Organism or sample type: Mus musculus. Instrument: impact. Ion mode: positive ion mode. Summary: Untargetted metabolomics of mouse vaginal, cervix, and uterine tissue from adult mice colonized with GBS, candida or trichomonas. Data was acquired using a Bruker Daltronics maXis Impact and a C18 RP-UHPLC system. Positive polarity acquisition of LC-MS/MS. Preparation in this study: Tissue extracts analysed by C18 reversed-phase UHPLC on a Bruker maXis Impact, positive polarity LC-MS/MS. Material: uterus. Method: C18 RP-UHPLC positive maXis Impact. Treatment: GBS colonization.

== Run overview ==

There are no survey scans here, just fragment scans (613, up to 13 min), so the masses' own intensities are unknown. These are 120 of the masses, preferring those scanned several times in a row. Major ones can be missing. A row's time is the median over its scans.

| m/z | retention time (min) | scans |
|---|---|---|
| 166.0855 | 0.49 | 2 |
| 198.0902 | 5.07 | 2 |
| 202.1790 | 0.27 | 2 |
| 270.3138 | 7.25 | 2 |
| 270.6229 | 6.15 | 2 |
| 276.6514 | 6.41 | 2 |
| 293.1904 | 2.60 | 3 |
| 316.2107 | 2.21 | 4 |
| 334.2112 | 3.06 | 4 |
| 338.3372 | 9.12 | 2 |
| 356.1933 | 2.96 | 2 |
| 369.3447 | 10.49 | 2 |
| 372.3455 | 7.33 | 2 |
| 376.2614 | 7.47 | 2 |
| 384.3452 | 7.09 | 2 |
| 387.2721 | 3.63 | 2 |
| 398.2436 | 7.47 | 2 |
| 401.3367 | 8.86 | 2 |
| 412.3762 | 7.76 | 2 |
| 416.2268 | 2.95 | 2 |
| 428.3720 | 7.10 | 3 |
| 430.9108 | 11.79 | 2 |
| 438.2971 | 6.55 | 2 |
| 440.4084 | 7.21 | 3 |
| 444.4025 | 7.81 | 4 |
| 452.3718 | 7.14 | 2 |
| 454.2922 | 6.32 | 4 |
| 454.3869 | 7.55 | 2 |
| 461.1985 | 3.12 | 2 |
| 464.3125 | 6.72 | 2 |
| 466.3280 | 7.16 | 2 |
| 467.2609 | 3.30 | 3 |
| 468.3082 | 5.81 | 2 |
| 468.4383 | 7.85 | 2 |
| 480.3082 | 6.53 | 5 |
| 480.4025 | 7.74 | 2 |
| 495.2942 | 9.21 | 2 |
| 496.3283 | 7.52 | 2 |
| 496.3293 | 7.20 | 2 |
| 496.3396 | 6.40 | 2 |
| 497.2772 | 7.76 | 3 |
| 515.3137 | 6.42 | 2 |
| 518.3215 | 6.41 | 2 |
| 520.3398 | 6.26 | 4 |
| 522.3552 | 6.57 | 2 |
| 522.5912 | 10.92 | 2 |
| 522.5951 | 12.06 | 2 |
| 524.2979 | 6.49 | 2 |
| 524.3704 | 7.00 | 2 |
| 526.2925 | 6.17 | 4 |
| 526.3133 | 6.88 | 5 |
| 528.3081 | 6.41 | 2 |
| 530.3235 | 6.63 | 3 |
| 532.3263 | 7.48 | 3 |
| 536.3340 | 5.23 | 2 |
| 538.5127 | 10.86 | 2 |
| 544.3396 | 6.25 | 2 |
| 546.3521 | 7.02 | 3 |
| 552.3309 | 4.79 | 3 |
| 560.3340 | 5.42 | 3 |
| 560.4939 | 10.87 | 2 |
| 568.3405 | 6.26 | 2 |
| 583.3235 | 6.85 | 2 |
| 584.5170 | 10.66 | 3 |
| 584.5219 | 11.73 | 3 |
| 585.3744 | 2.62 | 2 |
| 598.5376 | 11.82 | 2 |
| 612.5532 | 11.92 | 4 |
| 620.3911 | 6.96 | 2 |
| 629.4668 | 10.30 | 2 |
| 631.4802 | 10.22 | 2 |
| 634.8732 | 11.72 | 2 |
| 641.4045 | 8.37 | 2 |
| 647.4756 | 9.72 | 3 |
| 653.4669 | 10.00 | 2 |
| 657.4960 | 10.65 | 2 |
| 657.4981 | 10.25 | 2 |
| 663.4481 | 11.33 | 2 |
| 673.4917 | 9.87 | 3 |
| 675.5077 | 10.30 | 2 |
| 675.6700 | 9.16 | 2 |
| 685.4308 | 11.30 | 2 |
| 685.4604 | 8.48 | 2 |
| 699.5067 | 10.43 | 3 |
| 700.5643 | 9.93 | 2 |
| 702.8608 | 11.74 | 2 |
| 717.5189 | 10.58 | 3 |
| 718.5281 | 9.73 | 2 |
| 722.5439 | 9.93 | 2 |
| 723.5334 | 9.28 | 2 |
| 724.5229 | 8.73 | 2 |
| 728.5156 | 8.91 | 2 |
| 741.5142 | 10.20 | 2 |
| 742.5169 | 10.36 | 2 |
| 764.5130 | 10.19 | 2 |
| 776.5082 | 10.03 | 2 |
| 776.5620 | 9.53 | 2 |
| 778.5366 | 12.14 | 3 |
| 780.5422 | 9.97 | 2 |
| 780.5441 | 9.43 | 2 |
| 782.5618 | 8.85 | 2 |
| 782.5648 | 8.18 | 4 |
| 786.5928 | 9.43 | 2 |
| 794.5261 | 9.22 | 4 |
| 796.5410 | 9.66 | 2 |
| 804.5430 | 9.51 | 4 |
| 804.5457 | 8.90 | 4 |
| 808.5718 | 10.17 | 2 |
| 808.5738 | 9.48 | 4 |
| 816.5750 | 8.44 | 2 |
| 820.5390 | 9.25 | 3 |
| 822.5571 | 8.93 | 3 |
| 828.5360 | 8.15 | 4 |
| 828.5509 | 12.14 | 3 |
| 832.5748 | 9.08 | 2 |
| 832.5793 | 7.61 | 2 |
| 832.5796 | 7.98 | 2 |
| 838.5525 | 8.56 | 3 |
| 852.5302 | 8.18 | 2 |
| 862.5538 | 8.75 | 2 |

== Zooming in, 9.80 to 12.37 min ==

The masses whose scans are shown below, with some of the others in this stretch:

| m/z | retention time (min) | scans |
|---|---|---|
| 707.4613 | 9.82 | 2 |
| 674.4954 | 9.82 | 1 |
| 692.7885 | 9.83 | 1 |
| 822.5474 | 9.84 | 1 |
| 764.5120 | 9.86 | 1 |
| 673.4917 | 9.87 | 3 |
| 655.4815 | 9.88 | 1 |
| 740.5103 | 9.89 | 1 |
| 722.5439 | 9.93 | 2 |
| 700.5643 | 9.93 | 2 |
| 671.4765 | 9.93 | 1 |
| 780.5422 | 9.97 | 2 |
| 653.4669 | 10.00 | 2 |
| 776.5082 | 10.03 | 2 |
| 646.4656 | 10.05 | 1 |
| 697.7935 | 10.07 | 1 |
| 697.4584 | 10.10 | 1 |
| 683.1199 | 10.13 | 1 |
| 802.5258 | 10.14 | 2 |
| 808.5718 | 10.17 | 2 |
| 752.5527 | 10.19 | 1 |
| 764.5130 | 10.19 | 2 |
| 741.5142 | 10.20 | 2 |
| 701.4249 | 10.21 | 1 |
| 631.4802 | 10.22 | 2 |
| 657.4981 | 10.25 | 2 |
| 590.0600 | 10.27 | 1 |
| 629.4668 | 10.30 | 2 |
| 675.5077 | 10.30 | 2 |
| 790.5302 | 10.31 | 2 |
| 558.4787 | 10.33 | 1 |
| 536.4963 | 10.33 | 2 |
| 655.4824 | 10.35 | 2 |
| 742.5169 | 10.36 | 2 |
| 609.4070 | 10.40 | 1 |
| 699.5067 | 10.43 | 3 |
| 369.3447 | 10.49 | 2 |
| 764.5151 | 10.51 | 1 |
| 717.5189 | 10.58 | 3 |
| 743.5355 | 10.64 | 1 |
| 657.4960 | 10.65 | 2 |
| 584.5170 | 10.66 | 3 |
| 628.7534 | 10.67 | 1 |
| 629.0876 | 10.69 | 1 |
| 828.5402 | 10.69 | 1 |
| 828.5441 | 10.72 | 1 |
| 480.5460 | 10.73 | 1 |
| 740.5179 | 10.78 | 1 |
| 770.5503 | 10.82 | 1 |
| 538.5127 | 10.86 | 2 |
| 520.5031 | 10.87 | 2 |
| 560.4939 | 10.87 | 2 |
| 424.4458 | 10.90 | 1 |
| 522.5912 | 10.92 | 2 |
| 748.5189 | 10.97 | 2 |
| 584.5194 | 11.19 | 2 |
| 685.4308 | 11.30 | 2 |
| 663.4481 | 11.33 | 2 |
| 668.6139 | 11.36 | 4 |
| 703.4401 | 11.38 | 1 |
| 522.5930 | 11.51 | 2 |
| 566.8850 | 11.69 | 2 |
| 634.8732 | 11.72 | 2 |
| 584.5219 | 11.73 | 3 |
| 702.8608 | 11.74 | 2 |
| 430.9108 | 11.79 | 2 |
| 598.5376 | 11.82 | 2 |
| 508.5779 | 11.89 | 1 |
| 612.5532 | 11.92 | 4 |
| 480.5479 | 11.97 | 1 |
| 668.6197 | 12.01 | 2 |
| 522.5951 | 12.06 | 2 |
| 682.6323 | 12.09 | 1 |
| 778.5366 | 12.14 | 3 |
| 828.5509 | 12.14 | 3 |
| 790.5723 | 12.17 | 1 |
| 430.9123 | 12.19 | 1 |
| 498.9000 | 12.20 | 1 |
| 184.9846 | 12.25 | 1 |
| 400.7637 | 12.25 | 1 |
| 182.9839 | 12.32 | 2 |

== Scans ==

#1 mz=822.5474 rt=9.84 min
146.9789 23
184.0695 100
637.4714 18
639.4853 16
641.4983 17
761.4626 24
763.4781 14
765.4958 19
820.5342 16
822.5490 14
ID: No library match. Formula: undetermined. Precursor loses C3H9N to 763.4781.

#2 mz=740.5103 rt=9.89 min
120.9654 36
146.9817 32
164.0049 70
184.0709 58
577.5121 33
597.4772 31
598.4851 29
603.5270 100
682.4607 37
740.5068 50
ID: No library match. Formula: undetermined.

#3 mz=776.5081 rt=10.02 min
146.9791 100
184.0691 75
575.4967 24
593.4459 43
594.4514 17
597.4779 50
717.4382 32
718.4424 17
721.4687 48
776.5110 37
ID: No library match. Formula: undetermined. Precursor loses C3H9N to 717.4382.

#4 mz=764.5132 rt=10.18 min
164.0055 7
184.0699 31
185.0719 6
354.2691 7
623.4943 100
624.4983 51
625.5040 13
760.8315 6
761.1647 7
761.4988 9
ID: The ion is C43H75NO8P+. (p = 0.99) Class: Glycerophospholipids.

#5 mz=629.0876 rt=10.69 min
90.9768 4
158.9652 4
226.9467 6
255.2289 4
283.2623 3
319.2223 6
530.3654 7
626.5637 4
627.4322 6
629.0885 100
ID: Likely inorganic or metal-containing ion. A better scan would help confirm this. (p = 0.77)

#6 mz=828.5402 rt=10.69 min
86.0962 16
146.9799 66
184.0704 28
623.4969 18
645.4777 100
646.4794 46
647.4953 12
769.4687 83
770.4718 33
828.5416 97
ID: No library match. Formula: undetermined. Precursor loses C3H9N to 769.4687. Fragments with one fitting formula: 86.0962 C5H12N+.

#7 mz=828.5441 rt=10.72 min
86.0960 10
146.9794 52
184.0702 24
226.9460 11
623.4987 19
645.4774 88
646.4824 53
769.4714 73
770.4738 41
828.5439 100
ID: The ion is C46H80NNaO8P+. (p = 0.98). Class: Glycerophospholipids.
Fragment ions: m/z 86.0960 C5H12N+; m/z 769.4714 C43H71NaO8P+ loss of C3H9N; m/z 770.4738 C42H70NNaO8P+ loss of C4H10; m/z 828.5439 C46H80NNaO8P+ (precursor)

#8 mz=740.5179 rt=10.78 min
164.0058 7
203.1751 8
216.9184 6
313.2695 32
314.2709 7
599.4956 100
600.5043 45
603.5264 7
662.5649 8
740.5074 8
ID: The ion is C41H75NO8P+. (p = 0.96) Class: Glycerophospholipids. A better scan would help confirm this.

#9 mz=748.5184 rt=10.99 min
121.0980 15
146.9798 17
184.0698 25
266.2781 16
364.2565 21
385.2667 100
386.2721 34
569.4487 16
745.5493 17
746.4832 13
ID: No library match. Formula: undetermined.

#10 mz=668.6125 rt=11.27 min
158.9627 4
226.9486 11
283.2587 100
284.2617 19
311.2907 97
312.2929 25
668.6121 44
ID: Ion formula probably C41H82NO5+. A better scan would help confirm this. Some main peaks are unassigned, so the spectrum may be mixed.

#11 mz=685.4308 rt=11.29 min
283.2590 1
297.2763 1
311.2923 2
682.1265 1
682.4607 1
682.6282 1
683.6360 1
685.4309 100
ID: Ion formula probably C42H63NaO4P+. This ion alone may not settle the call.

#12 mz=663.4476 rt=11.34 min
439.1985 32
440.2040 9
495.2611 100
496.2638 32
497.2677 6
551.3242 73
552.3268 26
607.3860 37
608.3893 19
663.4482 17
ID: Ion formula probably C42H64O4P+. This ion alone may not settle the call.

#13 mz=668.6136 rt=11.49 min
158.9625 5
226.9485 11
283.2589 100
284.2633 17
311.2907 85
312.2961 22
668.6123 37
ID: Ion formula probably C41H82NO5+. A better scan would help confirm this. Some main peaks are unassigned, so the spectrum may be mixed.

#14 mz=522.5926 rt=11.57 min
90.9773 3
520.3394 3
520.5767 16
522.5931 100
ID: Likely inorganic or metal-containing ion. (p = 0.80)

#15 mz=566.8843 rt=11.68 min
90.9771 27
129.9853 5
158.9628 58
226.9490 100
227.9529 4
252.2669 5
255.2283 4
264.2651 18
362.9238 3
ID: Likely salt cluster ion. (p = 0.80)

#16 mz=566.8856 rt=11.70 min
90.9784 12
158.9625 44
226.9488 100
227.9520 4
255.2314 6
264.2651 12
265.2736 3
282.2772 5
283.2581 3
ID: Likely salt cluster ion. (p = 0.80)

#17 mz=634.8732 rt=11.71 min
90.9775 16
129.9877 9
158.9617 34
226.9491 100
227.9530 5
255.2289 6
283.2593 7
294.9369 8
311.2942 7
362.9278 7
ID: Likely salt cluster ion. (p = 0.80)

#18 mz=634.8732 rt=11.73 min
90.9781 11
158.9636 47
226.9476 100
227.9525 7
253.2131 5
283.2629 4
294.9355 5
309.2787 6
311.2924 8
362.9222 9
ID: Likely salt cluster ion. (p = 0.80)

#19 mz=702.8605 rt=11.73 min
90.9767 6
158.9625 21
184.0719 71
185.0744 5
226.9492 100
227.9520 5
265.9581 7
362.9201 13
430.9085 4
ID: Likely salt cluster ion. A better scan would help confirm this. (p = 0.76)

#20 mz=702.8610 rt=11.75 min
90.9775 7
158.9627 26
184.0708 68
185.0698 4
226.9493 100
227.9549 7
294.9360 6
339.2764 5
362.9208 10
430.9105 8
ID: Likely salt cluster ion. A better scan would help confirm this. (p = 0.74)

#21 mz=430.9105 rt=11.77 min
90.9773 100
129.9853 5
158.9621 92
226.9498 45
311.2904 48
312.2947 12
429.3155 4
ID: Likely salt cluster ion. (p = 0.84)

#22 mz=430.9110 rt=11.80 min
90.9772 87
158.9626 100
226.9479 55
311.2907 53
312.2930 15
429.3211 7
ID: Likely salt cluster ion. (p = 0.84)

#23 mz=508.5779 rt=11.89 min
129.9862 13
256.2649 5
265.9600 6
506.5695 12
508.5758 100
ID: Likely inorganic or metal-containing ion. (p = 0.80)

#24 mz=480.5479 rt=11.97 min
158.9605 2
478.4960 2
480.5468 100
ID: Ion formula probably C33H70N+. A better scan would help confirm this.

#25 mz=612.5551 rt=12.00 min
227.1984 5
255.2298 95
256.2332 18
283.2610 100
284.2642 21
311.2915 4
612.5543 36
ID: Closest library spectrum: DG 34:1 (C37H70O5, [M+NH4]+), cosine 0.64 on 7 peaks; too weak to name it. Candidate ion formulas, none certain: C37H74NO5+, score 0.80. If C37H74NO5+: fragment formulas: 283.2610 C18H35O2+, 255.2298 C16H31O2+.

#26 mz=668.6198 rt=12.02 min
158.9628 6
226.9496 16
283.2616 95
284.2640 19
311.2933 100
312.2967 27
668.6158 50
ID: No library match. Candidate ion formulas, none certain: C41H82NO5+, score 0.56. If C41H82NO5+: peaks explained: 311.2933 C20H39O2+, 283.2616 C18H35O2+.

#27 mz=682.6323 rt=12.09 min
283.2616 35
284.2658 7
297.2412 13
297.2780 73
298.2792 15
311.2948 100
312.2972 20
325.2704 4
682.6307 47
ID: Ion formula probably C42H84NO5+. (p = 0.64).
Fragment ions: m/z 283.2616 C18H35O2+; m/z 297.2412 C18H33O3+; m/z 297.2780 C19H37O2+; m/z 311.2948 C20H39O2+; m/z 682.6307 C42H84NO5+ (precursor)

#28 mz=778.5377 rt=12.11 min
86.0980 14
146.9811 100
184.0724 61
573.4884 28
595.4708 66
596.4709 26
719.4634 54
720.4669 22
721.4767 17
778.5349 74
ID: Ion C42H78NNaO8P+, likely [M+Na]+ of C42H78NO8P; structure open. (p = 0.85). Class: Glycerophospholipids.
Fragment ions: m/z 146.9811 C2H5NaO4P+; m/z 719.4634 C39H69NaO8P+ loss of C3H9N; m/z 721.4767 C39H71NaO8P+ loss of C3H7N; m/z 778.5349 C42H78NNaO8P+ (precursor)

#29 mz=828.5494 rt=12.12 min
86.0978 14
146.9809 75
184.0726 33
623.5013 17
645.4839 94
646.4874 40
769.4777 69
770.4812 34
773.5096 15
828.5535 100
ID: The ion is C46H80NNaO8P+. (p = 0.98). Class: Glycerophospholipids.
Fragment ions: m/z 146.9809 C2H5NaO4P+; m/z 769.4777 C43H71NaO8P+ loss of C3H9N; m/z 828.5535 C46H80NNaO8P+ (precursor)

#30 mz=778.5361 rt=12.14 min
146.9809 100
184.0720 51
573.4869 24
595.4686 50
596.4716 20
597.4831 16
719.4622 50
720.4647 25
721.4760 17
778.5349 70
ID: Ion C42H78NNaO8P+, likely [M+Na]+ of C42H78NO8P; structure open. (p = 0.86).
Fragment ions: m/z 146.9809 C2H5NaO4P+; m/z 719.4622 C39H69NaO8P+ loss of C3H9N; m/z 721.4760 C39H71NaO8P+ loss of C3H7N; m/z 778.5349 C42H78NNaO8P+ (precursor)

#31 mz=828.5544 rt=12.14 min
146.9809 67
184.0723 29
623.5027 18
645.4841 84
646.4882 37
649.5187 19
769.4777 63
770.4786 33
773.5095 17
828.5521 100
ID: The ion is C46H80NNaO8P+. (p = 0.98). Class: Glycerophospholipids.
Fragment ions: m/z 146.9809 C2H5NaO4P+; m/z 769.4777 C43H71NaO8P+ loss of C3H9N; m/z 770.4786 C42H70NNaO8P+ loss of C4H10; m/z 828.5521 C46H80NNaO8P+ (precursor)

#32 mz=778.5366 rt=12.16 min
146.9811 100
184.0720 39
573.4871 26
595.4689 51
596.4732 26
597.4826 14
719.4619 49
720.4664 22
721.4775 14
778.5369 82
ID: Ion C42H78NNaO8P+, likely [M+Na]+ of C42H78NO8P; structure open. (p = 0.85). Class: Glycerophospholipids.
Fragment ions: m/z 146.9811 C2H5NaO4P+; m/z 719.4619 C39H69NaO8P+ loss of C3H9N; m/z 721.4775 C39H71NaO8P+ loss of C3H7N

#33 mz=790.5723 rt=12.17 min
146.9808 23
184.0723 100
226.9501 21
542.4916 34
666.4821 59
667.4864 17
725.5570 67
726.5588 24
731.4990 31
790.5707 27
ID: Ion formula probably C44H82NNaO7P+. (p = 0.51).
Fragment ions: m/z 146.9808 C2H5NaO4P+; m/z 731.4990 C41H73NaO7P+ loss of C3H9N; m/z 790.5707 C44H82NNaO7P+ (precursor)

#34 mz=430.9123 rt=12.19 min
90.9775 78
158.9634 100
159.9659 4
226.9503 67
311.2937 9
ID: Likely salt cluster ion. (p = 0.80)

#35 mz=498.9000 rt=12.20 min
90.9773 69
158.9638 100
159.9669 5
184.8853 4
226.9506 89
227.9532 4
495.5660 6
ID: Likely salt cluster ion. (p = 0.96)

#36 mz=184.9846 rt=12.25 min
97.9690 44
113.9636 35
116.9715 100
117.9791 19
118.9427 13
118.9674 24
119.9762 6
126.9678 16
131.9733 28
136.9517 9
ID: Likely inorganic or metal-containing ion. A better scan would help confirm this. (p = 0.63)

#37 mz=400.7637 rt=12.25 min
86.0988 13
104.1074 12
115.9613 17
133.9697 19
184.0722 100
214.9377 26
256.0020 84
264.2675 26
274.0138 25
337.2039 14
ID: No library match. Formula: undetermined. Fragments with one fitting formula: 104.1074 C5H14NO+.

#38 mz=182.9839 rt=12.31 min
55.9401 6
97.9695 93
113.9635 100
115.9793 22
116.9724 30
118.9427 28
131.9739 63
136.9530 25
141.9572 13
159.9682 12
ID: Likely inorganic or metal-containing ion. (p = 0.80)

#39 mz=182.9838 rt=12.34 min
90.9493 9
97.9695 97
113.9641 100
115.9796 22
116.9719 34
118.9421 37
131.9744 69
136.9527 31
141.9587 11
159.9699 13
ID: Likely inorganic or metal-containing ion. (p = 0.80)

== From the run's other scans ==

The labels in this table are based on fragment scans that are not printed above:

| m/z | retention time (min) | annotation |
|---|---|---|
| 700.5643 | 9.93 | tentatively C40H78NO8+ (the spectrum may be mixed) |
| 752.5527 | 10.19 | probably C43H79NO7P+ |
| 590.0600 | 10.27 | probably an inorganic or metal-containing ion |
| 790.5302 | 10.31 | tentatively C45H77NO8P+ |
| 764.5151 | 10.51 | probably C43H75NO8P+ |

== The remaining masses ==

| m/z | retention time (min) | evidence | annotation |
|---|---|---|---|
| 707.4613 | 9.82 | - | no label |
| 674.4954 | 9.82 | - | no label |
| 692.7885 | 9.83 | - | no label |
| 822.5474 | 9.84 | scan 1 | no label |
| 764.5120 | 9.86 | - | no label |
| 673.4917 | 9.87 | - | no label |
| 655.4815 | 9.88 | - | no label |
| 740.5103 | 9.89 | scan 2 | no label |
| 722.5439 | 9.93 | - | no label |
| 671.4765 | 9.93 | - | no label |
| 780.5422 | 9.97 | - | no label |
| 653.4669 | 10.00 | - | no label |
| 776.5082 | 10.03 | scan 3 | no label |
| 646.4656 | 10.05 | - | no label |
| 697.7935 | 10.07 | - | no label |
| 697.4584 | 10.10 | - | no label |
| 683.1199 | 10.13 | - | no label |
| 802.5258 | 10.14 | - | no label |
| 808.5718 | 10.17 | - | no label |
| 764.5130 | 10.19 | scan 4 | C43H75NO8P+ |
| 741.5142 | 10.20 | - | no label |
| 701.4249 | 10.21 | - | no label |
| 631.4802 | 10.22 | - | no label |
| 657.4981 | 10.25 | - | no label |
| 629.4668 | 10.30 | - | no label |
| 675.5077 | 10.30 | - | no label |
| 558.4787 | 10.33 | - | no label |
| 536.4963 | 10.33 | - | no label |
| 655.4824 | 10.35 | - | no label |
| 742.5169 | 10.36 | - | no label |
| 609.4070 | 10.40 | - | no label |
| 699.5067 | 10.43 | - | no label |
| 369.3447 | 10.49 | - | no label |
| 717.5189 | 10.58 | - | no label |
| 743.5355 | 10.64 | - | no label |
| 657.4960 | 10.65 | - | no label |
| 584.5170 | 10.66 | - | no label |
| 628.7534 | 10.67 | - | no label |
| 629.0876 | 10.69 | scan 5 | probably an inorganic or metal-containing ion |
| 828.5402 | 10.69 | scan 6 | no label |
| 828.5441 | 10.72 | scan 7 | C46H80NNaO8P+ |
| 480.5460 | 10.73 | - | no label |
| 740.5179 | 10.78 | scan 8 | probably C41H75NO8P+ |
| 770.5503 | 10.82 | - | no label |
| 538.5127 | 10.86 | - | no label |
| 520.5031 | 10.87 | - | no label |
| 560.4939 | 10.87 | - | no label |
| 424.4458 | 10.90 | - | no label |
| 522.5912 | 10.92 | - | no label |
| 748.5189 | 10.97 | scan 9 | no label |
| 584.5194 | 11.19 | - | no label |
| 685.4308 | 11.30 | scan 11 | tentatively C42H63NaO4P+ |
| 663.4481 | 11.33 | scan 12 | tentatively C42H64O4P+ |
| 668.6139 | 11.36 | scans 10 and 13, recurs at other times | tentatively C41H82NO5+ (the spectrum may be mixed) (perhaps background, or a peak's tail) |
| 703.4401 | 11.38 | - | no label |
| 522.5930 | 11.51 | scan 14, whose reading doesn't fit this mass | no label |
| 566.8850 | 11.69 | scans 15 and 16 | probably a salt cluster ion |
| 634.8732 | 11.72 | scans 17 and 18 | probably a salt cluster ion |
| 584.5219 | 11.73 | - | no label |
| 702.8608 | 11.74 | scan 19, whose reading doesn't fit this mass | no label |
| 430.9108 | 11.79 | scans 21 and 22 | probably a salt cluster ion |
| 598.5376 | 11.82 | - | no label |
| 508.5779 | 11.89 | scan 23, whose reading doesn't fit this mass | no label |
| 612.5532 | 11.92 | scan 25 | no label |
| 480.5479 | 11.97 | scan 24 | tentatively C33H70N+ |
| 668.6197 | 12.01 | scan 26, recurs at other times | no label (perhaps background, or a peak's tail) |
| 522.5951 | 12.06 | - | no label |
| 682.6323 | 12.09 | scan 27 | tentatively C42H84NO5+ |
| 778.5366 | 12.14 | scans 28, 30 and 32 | probably C42H78NO8P [M+Na]+ |
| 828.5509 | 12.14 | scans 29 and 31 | C46H80NNaO8P+ |
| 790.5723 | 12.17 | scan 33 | tentatively C44H82NNaO7P+ |
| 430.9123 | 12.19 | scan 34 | probably a salt cluster ion |
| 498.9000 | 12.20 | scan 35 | probably a salt cluster ion |
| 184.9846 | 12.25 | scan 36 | probably an inorganic or metal-containing ion |
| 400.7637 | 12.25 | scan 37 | no label |
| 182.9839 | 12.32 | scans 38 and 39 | probably an inorganic or metal-containing ion |